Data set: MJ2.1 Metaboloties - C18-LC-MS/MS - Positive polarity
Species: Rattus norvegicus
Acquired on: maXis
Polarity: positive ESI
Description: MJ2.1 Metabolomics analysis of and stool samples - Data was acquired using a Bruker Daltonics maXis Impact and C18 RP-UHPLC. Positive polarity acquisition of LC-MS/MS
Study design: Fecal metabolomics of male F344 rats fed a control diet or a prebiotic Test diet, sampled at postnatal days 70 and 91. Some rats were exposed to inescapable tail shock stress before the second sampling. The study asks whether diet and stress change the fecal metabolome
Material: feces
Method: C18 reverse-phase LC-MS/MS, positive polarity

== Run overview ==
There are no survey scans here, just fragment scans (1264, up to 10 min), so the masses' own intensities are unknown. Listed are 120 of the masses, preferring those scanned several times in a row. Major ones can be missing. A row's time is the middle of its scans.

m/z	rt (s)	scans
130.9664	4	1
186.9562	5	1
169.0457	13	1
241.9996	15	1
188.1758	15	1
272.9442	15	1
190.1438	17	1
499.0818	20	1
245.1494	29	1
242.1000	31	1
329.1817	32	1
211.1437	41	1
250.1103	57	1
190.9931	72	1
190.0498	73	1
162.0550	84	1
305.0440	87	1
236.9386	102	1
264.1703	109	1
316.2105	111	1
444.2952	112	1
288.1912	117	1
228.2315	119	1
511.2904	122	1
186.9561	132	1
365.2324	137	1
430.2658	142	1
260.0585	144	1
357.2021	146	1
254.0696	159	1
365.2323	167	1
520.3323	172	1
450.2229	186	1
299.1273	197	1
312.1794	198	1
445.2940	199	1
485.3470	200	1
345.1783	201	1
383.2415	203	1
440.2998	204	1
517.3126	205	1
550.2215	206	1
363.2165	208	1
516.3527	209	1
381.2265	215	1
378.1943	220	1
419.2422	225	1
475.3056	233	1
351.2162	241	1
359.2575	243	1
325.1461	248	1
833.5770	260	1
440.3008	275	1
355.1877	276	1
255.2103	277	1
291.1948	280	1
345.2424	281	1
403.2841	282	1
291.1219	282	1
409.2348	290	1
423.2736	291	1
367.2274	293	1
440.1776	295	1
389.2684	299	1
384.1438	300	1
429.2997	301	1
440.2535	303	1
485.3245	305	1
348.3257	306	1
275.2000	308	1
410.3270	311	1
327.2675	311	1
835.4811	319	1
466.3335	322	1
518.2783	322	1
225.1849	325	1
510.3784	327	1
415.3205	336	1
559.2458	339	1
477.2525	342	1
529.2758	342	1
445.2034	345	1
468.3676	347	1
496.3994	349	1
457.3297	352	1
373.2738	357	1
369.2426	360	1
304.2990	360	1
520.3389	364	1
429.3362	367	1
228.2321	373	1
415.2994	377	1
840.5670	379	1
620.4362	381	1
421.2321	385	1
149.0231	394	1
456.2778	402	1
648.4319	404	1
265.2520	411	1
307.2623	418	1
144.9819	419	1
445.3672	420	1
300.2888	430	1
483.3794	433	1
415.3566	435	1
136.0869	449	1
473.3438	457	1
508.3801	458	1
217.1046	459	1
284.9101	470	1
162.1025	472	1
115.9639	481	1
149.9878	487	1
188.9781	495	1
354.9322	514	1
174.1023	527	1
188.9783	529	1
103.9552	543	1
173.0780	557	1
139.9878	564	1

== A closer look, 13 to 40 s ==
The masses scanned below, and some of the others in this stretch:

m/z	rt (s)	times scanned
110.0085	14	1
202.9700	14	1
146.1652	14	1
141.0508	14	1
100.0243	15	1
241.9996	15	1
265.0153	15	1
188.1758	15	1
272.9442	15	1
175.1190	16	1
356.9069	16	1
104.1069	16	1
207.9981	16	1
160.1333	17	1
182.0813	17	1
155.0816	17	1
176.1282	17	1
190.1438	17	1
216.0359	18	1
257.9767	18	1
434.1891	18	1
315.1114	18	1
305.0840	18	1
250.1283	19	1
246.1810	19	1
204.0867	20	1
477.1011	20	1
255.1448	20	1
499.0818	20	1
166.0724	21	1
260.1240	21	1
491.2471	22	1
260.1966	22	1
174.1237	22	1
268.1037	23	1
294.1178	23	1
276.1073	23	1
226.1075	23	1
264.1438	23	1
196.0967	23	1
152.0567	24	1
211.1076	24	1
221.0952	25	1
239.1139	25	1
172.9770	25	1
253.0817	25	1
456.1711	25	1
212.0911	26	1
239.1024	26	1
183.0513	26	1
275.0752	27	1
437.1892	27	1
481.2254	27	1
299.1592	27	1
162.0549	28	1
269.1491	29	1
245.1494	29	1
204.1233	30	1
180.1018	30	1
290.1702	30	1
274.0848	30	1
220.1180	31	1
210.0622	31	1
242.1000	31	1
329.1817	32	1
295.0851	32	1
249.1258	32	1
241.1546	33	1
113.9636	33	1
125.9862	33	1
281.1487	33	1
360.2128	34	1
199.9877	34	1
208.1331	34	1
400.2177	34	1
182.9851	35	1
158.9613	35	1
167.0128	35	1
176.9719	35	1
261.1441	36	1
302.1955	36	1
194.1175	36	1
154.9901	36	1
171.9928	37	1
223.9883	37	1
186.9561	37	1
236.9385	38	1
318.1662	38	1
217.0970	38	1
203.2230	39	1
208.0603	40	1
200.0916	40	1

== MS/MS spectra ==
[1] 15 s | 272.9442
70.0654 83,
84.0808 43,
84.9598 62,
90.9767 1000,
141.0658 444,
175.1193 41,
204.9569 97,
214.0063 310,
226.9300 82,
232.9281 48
Likely inorganic or metal-containing ion. This scan alone may not settle the call. Confidence 0.78.

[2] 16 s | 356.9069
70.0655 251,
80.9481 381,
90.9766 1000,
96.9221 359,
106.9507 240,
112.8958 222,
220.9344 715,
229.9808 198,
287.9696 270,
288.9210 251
By mass alone: 70.0655 C4H8N+. Commonly read as 70.0655 (proline immonium), though other structures fit.

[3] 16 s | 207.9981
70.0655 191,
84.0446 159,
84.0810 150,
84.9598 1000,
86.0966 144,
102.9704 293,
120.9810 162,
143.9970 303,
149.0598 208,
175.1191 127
Unassigned.

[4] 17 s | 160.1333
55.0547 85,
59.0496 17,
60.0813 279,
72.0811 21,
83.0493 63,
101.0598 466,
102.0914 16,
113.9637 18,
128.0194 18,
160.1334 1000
The ion is C8H18NO2+. Confidence 1.00.
Peak assignments:
55.0547 = C4H7+
60.0813 = C3H10N+
72.0811 = C4H10N+ (C4H8O2 lost)
83.0493 = C5H7O+
101.0598 = C5H9O2+ (C3H9N lost)
160.1334 = precursor

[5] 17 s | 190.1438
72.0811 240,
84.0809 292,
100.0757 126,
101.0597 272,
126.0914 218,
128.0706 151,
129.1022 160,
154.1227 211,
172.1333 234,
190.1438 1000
Likely formula C9H19NO3 ([M+H]+, ion C9H20NO3+). Confidence 0.94.
Peak assignments:
72.0811 = C4H10N+
84.0809 = C5H10N+
100.0757 = C5H10NO+ (C4H10O2 lost)
101.0597 = C5H9O2+ (C4H11NO lost)
126.0914 = C7H12NO+
128.0706 = C6H10NO2+
154.1227 = C9H16NO+ (2 H2O lost)
172.1333 = C9H18NO2+ (H2O lost)
190.1438 = precursor

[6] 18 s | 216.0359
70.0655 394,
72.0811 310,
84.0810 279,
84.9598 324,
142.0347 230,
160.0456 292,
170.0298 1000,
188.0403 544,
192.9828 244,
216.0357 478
Mass differences fit CO to 188.0403, CH2O2 to 170.0298, C2H2O3 to 142.0347.

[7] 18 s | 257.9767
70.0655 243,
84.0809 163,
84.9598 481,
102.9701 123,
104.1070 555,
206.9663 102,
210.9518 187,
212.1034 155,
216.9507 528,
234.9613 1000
Not annotated.

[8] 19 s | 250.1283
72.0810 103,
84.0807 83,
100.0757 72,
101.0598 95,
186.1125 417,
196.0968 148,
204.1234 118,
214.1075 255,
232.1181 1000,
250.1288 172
Likely formula C10H19NO6 ([M+H]+, ion C10H20NO6+). Confidence 0.94.
Peak assignments:
72.0810 = C4H10N+
84.0807 = C5H10N+
100.0757 = C5H10NO+
101.0598 = C5H9O2+
186.1125 = C9H16NO3+ (CH2O2 + H2O lost)
196.0968 = C10H14NO3+ (3 H2O lost)
204.1234 = C9H18NO4+ (CH2O2 lost)
214.1075 = C10H16NO4+ (2 H2O lost)
232.1181 = C10H18NO5+ (H2O lost)
250.1288 = precursor
Structure candidates for C10H19NO6 [M+H]+, most likely first:
CC(C)C(NCC1(O)OCC(O)C1O)C(=O)O (in silico): 12%
CC(C)C(NCC(=O)C(O)C(O)CO)C(=O)O: 8%
none of these: 80%

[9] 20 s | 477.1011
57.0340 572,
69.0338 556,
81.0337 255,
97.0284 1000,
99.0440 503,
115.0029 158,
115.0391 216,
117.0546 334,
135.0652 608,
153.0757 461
Tentative formulas, best first: C16H22N4O11P+, score 0.32. By mass alone: 117.0546 C5H9O3+, 115.0391 C5H7O3+, 115.0029 C4H3O4+, 99.0440 C5H7O2+, 97.0284 C5H5O2+, 81.0337 C5H5O+, 69.0338 C4H5O+, 57.0340 C3H5O+.

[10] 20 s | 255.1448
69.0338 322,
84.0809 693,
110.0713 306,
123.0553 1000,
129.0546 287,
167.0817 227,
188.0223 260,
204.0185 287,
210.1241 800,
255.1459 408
Ion formula probably C11H19N4O3+. Confidence 0.52.
Peak assignments:
69.0338 = C4H5O+
84.0809 = C5H10N+
110.0713 = C5H8N3+
123.0553 = C6H7N2O+
129.0546 = C6H9O3+
167.0817 = C8H11N2O2+ (C3H8N2O lost)
210.1241 = C10H16N3O2+ (CH3NO lost)
255.1459 = precursor

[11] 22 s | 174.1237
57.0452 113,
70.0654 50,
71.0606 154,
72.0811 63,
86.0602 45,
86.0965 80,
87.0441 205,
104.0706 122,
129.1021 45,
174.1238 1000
Likely formula C7H15N3O2 ([M+H]+, ion C7H16N3O2+). Confidence 0.92. Likely class: Carboxylic acids and derivatives.
Peak assignments:
57.0452 = C2H5N2+
70.0654 = C4H8N+
71.0606 = C3H7N2+
72.0811 = C4H10N+
86.0602 = C4H8NO+ (C3H8N2O lost)
86.0965 = C5H12N+ (C2H4N2O2 lost)
87.0441 = C4H7O2+ (C3H9N3 lost)
104.0706 = C4H10NO2+ (C3H6N2 lost)
129.1021 = C6H13N2O+ (CH3NO lost)
174.1238 = precursor
Structure candidates for C7H15N3O2 [M+H]+, most likely first:
CN=C(NC)NCCCC(=O)O (in silico): 22%
none of these: 78%

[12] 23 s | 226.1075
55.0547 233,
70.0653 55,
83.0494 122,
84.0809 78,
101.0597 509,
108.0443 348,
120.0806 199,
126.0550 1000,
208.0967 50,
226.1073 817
Likely formula C11H15NO4 ([M+H]+, ion C11H16NO4+). Confidence 0.83.
Peak assignments:
55.0547 = C4H7+
70.0653 = C4H8N+
83.0494 = C5H7O+
84.0809 = C5H10N+
101.0597 = C5H9O2+
108.0443 = C6H6NO+
120.0806 = C8H10N+
126.0550 = C6H8NO2+
208.0967 = C11H14NO3+ (H2O lost)
226.1073 = precursor

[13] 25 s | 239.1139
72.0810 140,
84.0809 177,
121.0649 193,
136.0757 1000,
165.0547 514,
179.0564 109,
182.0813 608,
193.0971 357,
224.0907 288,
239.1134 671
Ion formula probably C10H15N4O3+. Confidence 0.69.
Peak assignments:
72.0810 = C4H10N+
84.0809 = C5H10N+
121.0649 = C8H9O+
136.0757 = C8H10NO+
179.0564 = C7H7N4O2+ (C3H8O lost)
182.0813 = C9H12NO3+ (CH3N3 lost)
224.0907 = C9H12N4O3+•
239.1134 = precursor

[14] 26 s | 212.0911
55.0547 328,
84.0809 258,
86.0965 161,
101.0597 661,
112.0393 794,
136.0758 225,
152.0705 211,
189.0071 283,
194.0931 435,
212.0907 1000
The ion is C10H14NO4+. Confidence 0.99.
Peak assignments:
55.0547 = C4H7+
84.0809 = C5H10N+
101.0597 = C5H9O2+
112.0393 = C5H6NO2+
136.0758 = C8H10NO+ (C2H4O3 lost)
152.0705 = C8H10NO2+ (C2H4O2 lost)
212.0907 = precursor

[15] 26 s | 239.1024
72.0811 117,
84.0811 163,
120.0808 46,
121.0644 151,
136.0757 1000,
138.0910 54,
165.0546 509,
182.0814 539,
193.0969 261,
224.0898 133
C11H14N2O4, [M+H]+: Gly-Tyr or an isomer (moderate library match). NCC(=O)NC(Cc1ccc(O)cc1)C(=O)O. Class: Organic acids and derivatives > Carboxylic acids and derivatives.
Peak assignments:
136.0757 = C8H10NO+
165.0546 = C9H9O3+ (C2H6N2O lost)
182.0814 = C9H12NO3+ (C2H3NO lost)
193.0969 = C10H13N2O2+ (CH2O2 lost)

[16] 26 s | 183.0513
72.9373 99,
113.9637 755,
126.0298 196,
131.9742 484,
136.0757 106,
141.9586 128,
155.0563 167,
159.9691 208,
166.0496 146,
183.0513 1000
Ion formula probably C6H7N4O3+.

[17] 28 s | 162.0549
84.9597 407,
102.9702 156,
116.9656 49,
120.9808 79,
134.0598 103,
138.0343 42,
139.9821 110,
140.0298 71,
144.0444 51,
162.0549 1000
Ion formula probably C9H8NO2+.

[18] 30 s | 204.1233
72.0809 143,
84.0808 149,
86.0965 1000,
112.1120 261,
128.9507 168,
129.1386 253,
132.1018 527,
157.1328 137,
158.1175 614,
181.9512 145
The ion is C9H18NO4+. Confidence 1.00. Likely class: Carboxylic acids and derivatives.
Peak assignments:
72.0809 = C4H10N+
84.0808 = C5H10N+
86.0965 = C5H12N+
112.1120 = C7H14N+ (C2H4O4 lost)
132.1018 = C6H14NO2+ (C3H4O2 lost)
158.1175 = C8H16NO2+ (CH2O2 lost)

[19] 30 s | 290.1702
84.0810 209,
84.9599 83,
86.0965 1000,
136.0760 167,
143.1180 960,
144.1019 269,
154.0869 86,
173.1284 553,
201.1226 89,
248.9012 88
Likely formula C12H23N3O5 ([M+H]+, ion C12H24N3O5+). Confidence 0.93.
Peak assignments:
84.0810 = C5H10N+
86.0965 = C5H12N+
136.0760 = C8H10NO+
143.1180 = C7H15N2O+
144.1019 = C7H14NO2+
154.0869 = C8H12NO2+
173.1284 = C8H17N2O2+
201.1226 = C9H17N2O3+ (C3H7NO2 lost)

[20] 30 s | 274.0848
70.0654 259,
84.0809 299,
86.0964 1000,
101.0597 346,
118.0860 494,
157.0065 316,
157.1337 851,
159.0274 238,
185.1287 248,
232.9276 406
Ion formula probably C10H16N3O4S+. Confidence 0.58.
Peak assignments:
70.0654 = C4H8N+
84.0809 = C5H10N+
86.0964 = C5H12N+
101.0597 = C5H9O2+
118.0860 = C5H12NO2+
157.0065 = C5H5N2O2S+
159.0274 = C4H5N3O4+•
Structure candidates for C10H15N3O4S [M+H]+, most likely first:
6-methyl-5-piperidin-1-ylsulfonyl-1H-pyrimidine-2,4-dione, Cc1[nH]c(=O)[nH]c(=O)c1S(=O)(=O)N1CCCCC1: 43%
none of these: 57%

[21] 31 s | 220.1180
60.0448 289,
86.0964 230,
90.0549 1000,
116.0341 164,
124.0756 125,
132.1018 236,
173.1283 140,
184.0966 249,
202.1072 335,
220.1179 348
Putatively pantothenic acid (C9H17NO5, [M+H]+): CC(C)(CO)C(O)C(=O)NCCC(=O)O.
Peak assignments:
86.0964 = C5H12N+
90.0549 = C3H8NO2+
116.0341 = C4H6NO3+
124.0756 = C7H10NO+
184.0966 = C9H14NO3+ (2 H2O lost)
202.1072 = C9H16NO4+ (H2O lost)
220.1179 = precursor

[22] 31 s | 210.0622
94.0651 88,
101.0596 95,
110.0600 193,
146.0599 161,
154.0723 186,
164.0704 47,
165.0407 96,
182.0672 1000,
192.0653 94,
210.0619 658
Ion formula probably C7H8N5O3+. This ion alone may not settle the call. Confidence 0.62.
Peak assignments:
154.0723 = C5H8N5O+ (C2O2 lost)
165.0407 = C6H5N4O2+ (CH3NO lost)
182.0672 = C6H8N5O2+ (CO lost)
210.0619 = precursor

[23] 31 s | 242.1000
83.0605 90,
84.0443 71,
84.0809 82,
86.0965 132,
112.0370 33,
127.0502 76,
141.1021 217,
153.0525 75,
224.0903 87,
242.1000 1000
Appears at about the same time as scan 21, and together they fit one molecule, C9H17NO5, as [M+H]+ there and [M+Na]+ here. So this ion is probably C9H17NNaO5+.
Peak assignments:
84.0443 = C4H6NO+
84.0809 = C5H10N+
86.0965 = C5H12N+
112.0370 = C3H7NNaO2+
153.0525 = C6H10NaO3+ (C3H7NO2 lost)
224.0903 = C9H15NNaO4+ (H2O lost)
242.1000 = precursor

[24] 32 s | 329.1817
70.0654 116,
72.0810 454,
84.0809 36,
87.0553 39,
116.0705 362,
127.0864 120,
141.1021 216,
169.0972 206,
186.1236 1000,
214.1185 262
Tentatively Asn-Val-Pro, CC(C)C(NC(=O)C(N)CC(N)=O)C(=O)N1CCCC1C(=O)O or a related isomer (C14H24N4O5, [M+H]+). Confidence 0.62. Likely class: Carboxylic acids and derivatives.
Peak assignments:
70.0654 = C4H8N+
72.0810 = C4H10N+
116.0705 = C5H10NO2+
127.0864 = C6H11N2O+
141.1021 = C7H13N2O+
169.0972 = C8H13N2O2+
186.1236 = C8H16N3O2+
214.1185 = C9H16N3O3+

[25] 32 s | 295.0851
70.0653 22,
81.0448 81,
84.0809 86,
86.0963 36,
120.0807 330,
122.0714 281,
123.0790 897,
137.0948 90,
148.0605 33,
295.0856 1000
Likely formula C12H14N4O3S ([M+H]+, ion C12H15N4O3S+). Confidence 0.72.
Peak assignments:
81.0448 = C4H5N2+
84.0809 = C5H10N+
120.0807 = C8H10N+
122.0714 = C6H8N3+
123.0790 = C6H9N3+•
137.0948 = C7H11N3+•
295.0856 = precursor
Structure candidates for C12H14N4O3S [M+H]+, most likely first:
Cc1ncc(Cn2c(C)c(CC(=O)O)sc2=O)c(N)n1 (in silico): 13%
none of these: 87%

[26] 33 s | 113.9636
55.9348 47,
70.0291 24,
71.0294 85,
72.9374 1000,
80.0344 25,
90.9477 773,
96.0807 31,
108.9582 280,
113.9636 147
Likely iron adduct ion: FeC2H4NO+. Confidence 0.97.

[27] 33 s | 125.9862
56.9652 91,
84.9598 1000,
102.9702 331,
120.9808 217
Likely calcium adduct ion: CaC3H4NO2+. Confidence 0.65.

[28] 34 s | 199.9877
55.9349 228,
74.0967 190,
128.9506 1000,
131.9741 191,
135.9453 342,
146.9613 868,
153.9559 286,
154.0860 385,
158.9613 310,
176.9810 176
Likely inorganic or metal-containing ion. Confidence 0.80.

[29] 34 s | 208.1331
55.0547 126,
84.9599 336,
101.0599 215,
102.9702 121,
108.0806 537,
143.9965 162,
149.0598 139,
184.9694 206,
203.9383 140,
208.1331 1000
Ion formula probably C12H18NO2+. Confidence 0.76.
Peak assignments:
55.0547 = C4H7+
101.0599 = C5H9O2+
108.0806 = C7H10N+
149.0598 = C9H9O2+ (C3H9N lost)
208.1331 = precursor

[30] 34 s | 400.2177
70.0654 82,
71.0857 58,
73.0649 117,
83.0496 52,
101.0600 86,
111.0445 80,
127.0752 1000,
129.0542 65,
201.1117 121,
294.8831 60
Tentative formulas, best first: C16H34NO10+, score 0.84. Assuming C16H34NO10+: assigned ions: 201.1117 C10H17O4+, 129.0542 C6H9O3+, 127.0752 C7H11O2+, 111.0445 C6H7O2+, 101.0600 C5H9O2+, 83.0496 C5H7O+, 73.0649 C4H9O+, 71.0857 C5H11+.

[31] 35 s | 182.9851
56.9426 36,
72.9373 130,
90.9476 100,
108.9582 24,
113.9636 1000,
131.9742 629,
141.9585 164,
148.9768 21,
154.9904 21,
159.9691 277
Likely inorganic or metal-containing ion. Confidence 0.80.

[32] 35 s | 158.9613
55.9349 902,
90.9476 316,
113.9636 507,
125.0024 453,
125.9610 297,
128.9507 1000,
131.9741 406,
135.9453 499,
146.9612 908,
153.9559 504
Likely salt cluster ion. Confidence 0.80.

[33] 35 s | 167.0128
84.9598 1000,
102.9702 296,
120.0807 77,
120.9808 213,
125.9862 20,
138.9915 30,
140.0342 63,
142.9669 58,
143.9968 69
Likely calcium adduct ion: CaC5H7N2O2+. Confidence 0.86.

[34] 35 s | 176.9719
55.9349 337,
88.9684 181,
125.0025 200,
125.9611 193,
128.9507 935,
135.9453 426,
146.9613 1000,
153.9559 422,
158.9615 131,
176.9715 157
Likely inorganic or metal-containing ion. Confidence 0.80.

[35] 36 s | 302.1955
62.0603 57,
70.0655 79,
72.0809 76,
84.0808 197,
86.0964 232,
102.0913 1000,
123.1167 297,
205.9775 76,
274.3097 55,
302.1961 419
[M+H]+ of C15H27NO5; best candidate, uncertain: CC1(C)CC(OC(=O)CCC(=O)O)CC(C)(C)N1CCO. Confidence 0.61.
Peak assignments:
62.0603 = C2H8NO+
70.0655 = C4H8N+
72.0809 = C4H10N+
84.0808 = C5H10N+
86.0964 = C5H12N+
102.0913 = C5H12NO+
123.1167 = C9H15+
302.1961 = precursor
Structure candidates for C15H27NO5 [M+H]+, most likely first:
CC1(C)CC(OC(=O)CCC(=O)O)CC(C)(C)N1CCO: 61%
CC1(C)CC(O)CC(C)(C)N1CCOC(=O)CCC(=O)O: 5%
CCON1C(C)(C)CC(OC(=O)CCC(=O)O)CC1(C)C: 4%
CC(O)N1C(C)(C)CC(OC(=O)CCC(=O)O)CC1(C)C: 3%
none of these: 27%

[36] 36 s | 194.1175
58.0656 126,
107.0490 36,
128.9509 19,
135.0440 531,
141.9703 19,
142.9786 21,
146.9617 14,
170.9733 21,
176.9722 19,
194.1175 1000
[M]+ of C11H16NO2; best candidate, uncertain: (4-carboxyphenyl)methyl-trimethylazanium, C[N+](C)(C)Cc1ccc(C(=O)O)cc1. Confidence 0.57.
Peak assignments:
58.0656 = C3H8N+
107.0490 = C7H7O+ (C4H9NO lost)
135.0440 = C8H7O2+ (C3H9N lost)
194.1175 = precursor
Structure candidates for C11H16NO2 [M]+, most likely first:
(4-carboxyphenyl)methyl-trimethylazanium, C[N+](C)(C)Cc1ccc(C(=O)O)cc1: 57%
(3-carboxyphenyl)methyl-trimethylazanium, C[N+](C)(C)Cc1cccc(C(=O)O)c1: 6%
none of these: 37%

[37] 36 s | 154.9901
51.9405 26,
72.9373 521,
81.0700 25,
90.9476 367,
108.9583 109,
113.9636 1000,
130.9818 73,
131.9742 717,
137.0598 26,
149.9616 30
Likely inorganic or metal-containing ion. Confidence 0.80.

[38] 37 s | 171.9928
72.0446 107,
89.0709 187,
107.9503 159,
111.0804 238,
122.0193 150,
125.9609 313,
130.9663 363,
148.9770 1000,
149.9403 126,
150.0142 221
Likely inorganic or metal-containing ion. Confidence 0.80.

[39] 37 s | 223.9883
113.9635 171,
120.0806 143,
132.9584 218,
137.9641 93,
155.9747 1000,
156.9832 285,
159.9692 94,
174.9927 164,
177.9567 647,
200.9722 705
Likely inorganic or metal-containing ion. Confidence 0.80.

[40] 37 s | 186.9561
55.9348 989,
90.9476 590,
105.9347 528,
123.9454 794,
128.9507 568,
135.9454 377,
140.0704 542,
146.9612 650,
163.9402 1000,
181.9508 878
Likely inorganic or metal-containing ion. Confidence 0.80.

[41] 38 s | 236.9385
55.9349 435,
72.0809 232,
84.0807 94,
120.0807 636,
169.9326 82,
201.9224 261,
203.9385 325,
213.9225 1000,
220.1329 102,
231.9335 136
Likely inorganic or metal-containing ion. Confidence 0.80.

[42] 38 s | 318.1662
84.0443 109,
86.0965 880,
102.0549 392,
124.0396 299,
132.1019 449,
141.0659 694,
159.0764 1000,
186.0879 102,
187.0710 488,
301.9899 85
Tentatively Gly-Glu-Leu, CC(C)CC(NC(=O)C(CCC(=O)O)NC(=O)CN)C(=O)O or a related isomer (C13H23N3O6, [M+H]+). Confidence 0.51. Likely class: Carboxylic acids and derivatives.
Peak assignments:
84.0443 = C4H6NO+
86.0965 = C5H12N+
102.0549 = C4H8NO2+
124.0396 = C6H6NO2+
132.1019 = C6H14NO2+
141.0659 = C6H9N2O2+
159.0764 = C6H11N2O3+
186.0879 = C7H12N3O3+
187.0710 = C7H11N2O4+
Structure candidates for C13H23N3O6 [M+H]+, most likely first:
Gly-Glu-Leu, CC(C)CC(NC(=O)C(CCC(=O)O)NC(=O)CN)C(=O)O: 33%
Gly-Glu-Ile, CCC(C)C(NC(=O)C(CCC(=O)O)NC(=O)CN)C(=O)O: 9%
none of these: 58%

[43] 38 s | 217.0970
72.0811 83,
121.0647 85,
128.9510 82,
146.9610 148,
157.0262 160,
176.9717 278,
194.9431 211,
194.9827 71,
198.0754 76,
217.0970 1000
By mass alone: 72.0811 C4H10N+.

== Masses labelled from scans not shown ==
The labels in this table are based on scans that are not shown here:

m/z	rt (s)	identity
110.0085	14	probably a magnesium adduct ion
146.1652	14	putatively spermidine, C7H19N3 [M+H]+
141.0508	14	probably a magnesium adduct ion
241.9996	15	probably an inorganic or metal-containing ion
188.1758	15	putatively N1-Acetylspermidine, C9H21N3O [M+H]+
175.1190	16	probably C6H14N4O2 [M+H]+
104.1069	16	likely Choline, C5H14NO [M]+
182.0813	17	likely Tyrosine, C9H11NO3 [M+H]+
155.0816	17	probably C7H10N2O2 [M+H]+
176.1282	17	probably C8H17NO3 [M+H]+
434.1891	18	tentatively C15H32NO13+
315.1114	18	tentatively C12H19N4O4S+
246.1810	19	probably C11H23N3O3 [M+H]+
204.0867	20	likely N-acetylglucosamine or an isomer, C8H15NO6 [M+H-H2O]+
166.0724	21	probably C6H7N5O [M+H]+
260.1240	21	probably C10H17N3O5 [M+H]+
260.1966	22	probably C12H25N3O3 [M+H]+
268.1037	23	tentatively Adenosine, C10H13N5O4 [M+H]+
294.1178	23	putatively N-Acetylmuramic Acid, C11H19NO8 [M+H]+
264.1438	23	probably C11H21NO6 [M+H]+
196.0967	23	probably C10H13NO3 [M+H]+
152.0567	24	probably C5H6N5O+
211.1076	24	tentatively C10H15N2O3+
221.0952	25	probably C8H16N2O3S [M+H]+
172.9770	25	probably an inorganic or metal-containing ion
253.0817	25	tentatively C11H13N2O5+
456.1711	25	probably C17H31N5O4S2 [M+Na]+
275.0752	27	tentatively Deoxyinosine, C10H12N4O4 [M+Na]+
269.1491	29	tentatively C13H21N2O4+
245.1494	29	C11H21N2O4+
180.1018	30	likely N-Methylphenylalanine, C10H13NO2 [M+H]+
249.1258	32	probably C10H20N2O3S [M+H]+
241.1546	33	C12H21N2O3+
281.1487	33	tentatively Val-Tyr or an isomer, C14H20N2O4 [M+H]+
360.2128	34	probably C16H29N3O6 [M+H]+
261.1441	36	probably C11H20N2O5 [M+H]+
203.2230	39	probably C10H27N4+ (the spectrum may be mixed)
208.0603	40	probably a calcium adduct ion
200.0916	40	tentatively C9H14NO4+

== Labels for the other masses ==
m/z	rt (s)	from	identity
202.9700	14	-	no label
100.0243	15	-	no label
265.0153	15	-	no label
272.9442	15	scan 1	probably an inorganic or metal-containing ion
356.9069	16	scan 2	no label
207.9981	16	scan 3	no label
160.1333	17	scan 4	C8H18NO2+
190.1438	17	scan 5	probably C9H19NO3 [M+H]+
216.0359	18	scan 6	no label
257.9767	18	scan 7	no label
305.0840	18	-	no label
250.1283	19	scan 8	probably C10H19NO6 [M+H]+
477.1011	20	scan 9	no label
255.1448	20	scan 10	tentatively C11H19N4O3+
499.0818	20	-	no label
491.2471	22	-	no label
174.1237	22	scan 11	probably C7H15N3O2 [M+H]+
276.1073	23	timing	probably [M+H-H2O]+ of the molecule that gives 294.1178 (putatively N-Acetylmuramic Acid)
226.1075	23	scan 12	probably C11H15NO4 [M+H]+
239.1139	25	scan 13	tentatively C10H15N4O3+
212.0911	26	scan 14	C10H14NO4+
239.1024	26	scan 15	tentatively Gly-Tyr or an isomer, C11H14N2O4 [M+H]+
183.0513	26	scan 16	tentatively C6H7N4O3+
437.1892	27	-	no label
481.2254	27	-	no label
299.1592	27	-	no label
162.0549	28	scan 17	tentatively C9H8NO2+
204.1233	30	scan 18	C9H18NO4+
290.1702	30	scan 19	probably C12H23N3O5 [M+H]+
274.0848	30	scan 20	tentatively C10H16N3O4S+
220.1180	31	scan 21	putatively pantothenic acid, C9H17NO5 [M+H]+
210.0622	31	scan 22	tentatively C7H8N5O3+
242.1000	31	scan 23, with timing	probably [M+Na]+ of the molecule that gives 220.1180 (putatively pantothenic acid)
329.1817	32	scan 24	tentatively Asn-Val-Pro or an isomer, C14H24N4O5 [M+H]+
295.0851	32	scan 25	probably C12H14N4O3S [M+H]+
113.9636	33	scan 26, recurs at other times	probably an iron adduct ion (perhaps background, or a peak's tail)
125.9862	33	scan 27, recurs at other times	probably a calcium adduct ion (perhaps background, or a peak's tail)
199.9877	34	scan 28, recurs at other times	probably an inorganic or metal-containing ion (perhaps background, or a peak's tail)
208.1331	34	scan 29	tentatively C12H18NO2+
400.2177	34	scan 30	no label
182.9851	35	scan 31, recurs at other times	probably an inorganic or metal-containing ion (perhaps background, or a peak's tail)
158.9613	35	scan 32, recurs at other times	probably a salt cluster ion (perhaps background, or a peak's tail)
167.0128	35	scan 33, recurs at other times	probably a calcium adduct ion (perhaps background, or a peak's tail)
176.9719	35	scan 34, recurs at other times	probably an inorganic or metal-containing ion (perhaps background, or a peak's tail)
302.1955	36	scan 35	tentatively CC1(C)CC(OC(=O)CCC(=O)O)CC(C)(C)N1CCO, C15H27NO5 [M+H]+, usually a lab contaminant
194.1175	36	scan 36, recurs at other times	tentatively (4-carboxyphenyl)methyl-trimethylazanium, C11H16NO2 [M]+, usually a lab contaminant (perhaps background, or a peak's tail)
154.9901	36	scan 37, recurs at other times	probably an inorganic or metal-containing ion (perhaps background, or a peak's tail)
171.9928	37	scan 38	probably an inorganic or metal-containing ion
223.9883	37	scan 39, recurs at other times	probably an inorganic or metal-containing ion (perhaps background, or a peak's tail)
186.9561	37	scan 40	probably an inorganic or metal-containing ion
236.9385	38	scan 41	probably an inorganic or metal-containing ion
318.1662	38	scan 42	tentatively Gly-Glu-Leu or an isomer, C13H23N3O6 [M+H]+
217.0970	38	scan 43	no label

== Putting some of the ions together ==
- At 23 s, 2 masses probably come from one molecule, putatively N-Acetylmuramic Acid (C11H19NO8): 294.1178 [M+H]+ and 276.1073 [M+H-H2O]+.
- At 31 s, 2 masses probably come from one molecule, putatively pantothenic acid (C9H17NO5): 220.1180 [M+H]+ and 242.1000 [M+Na]+.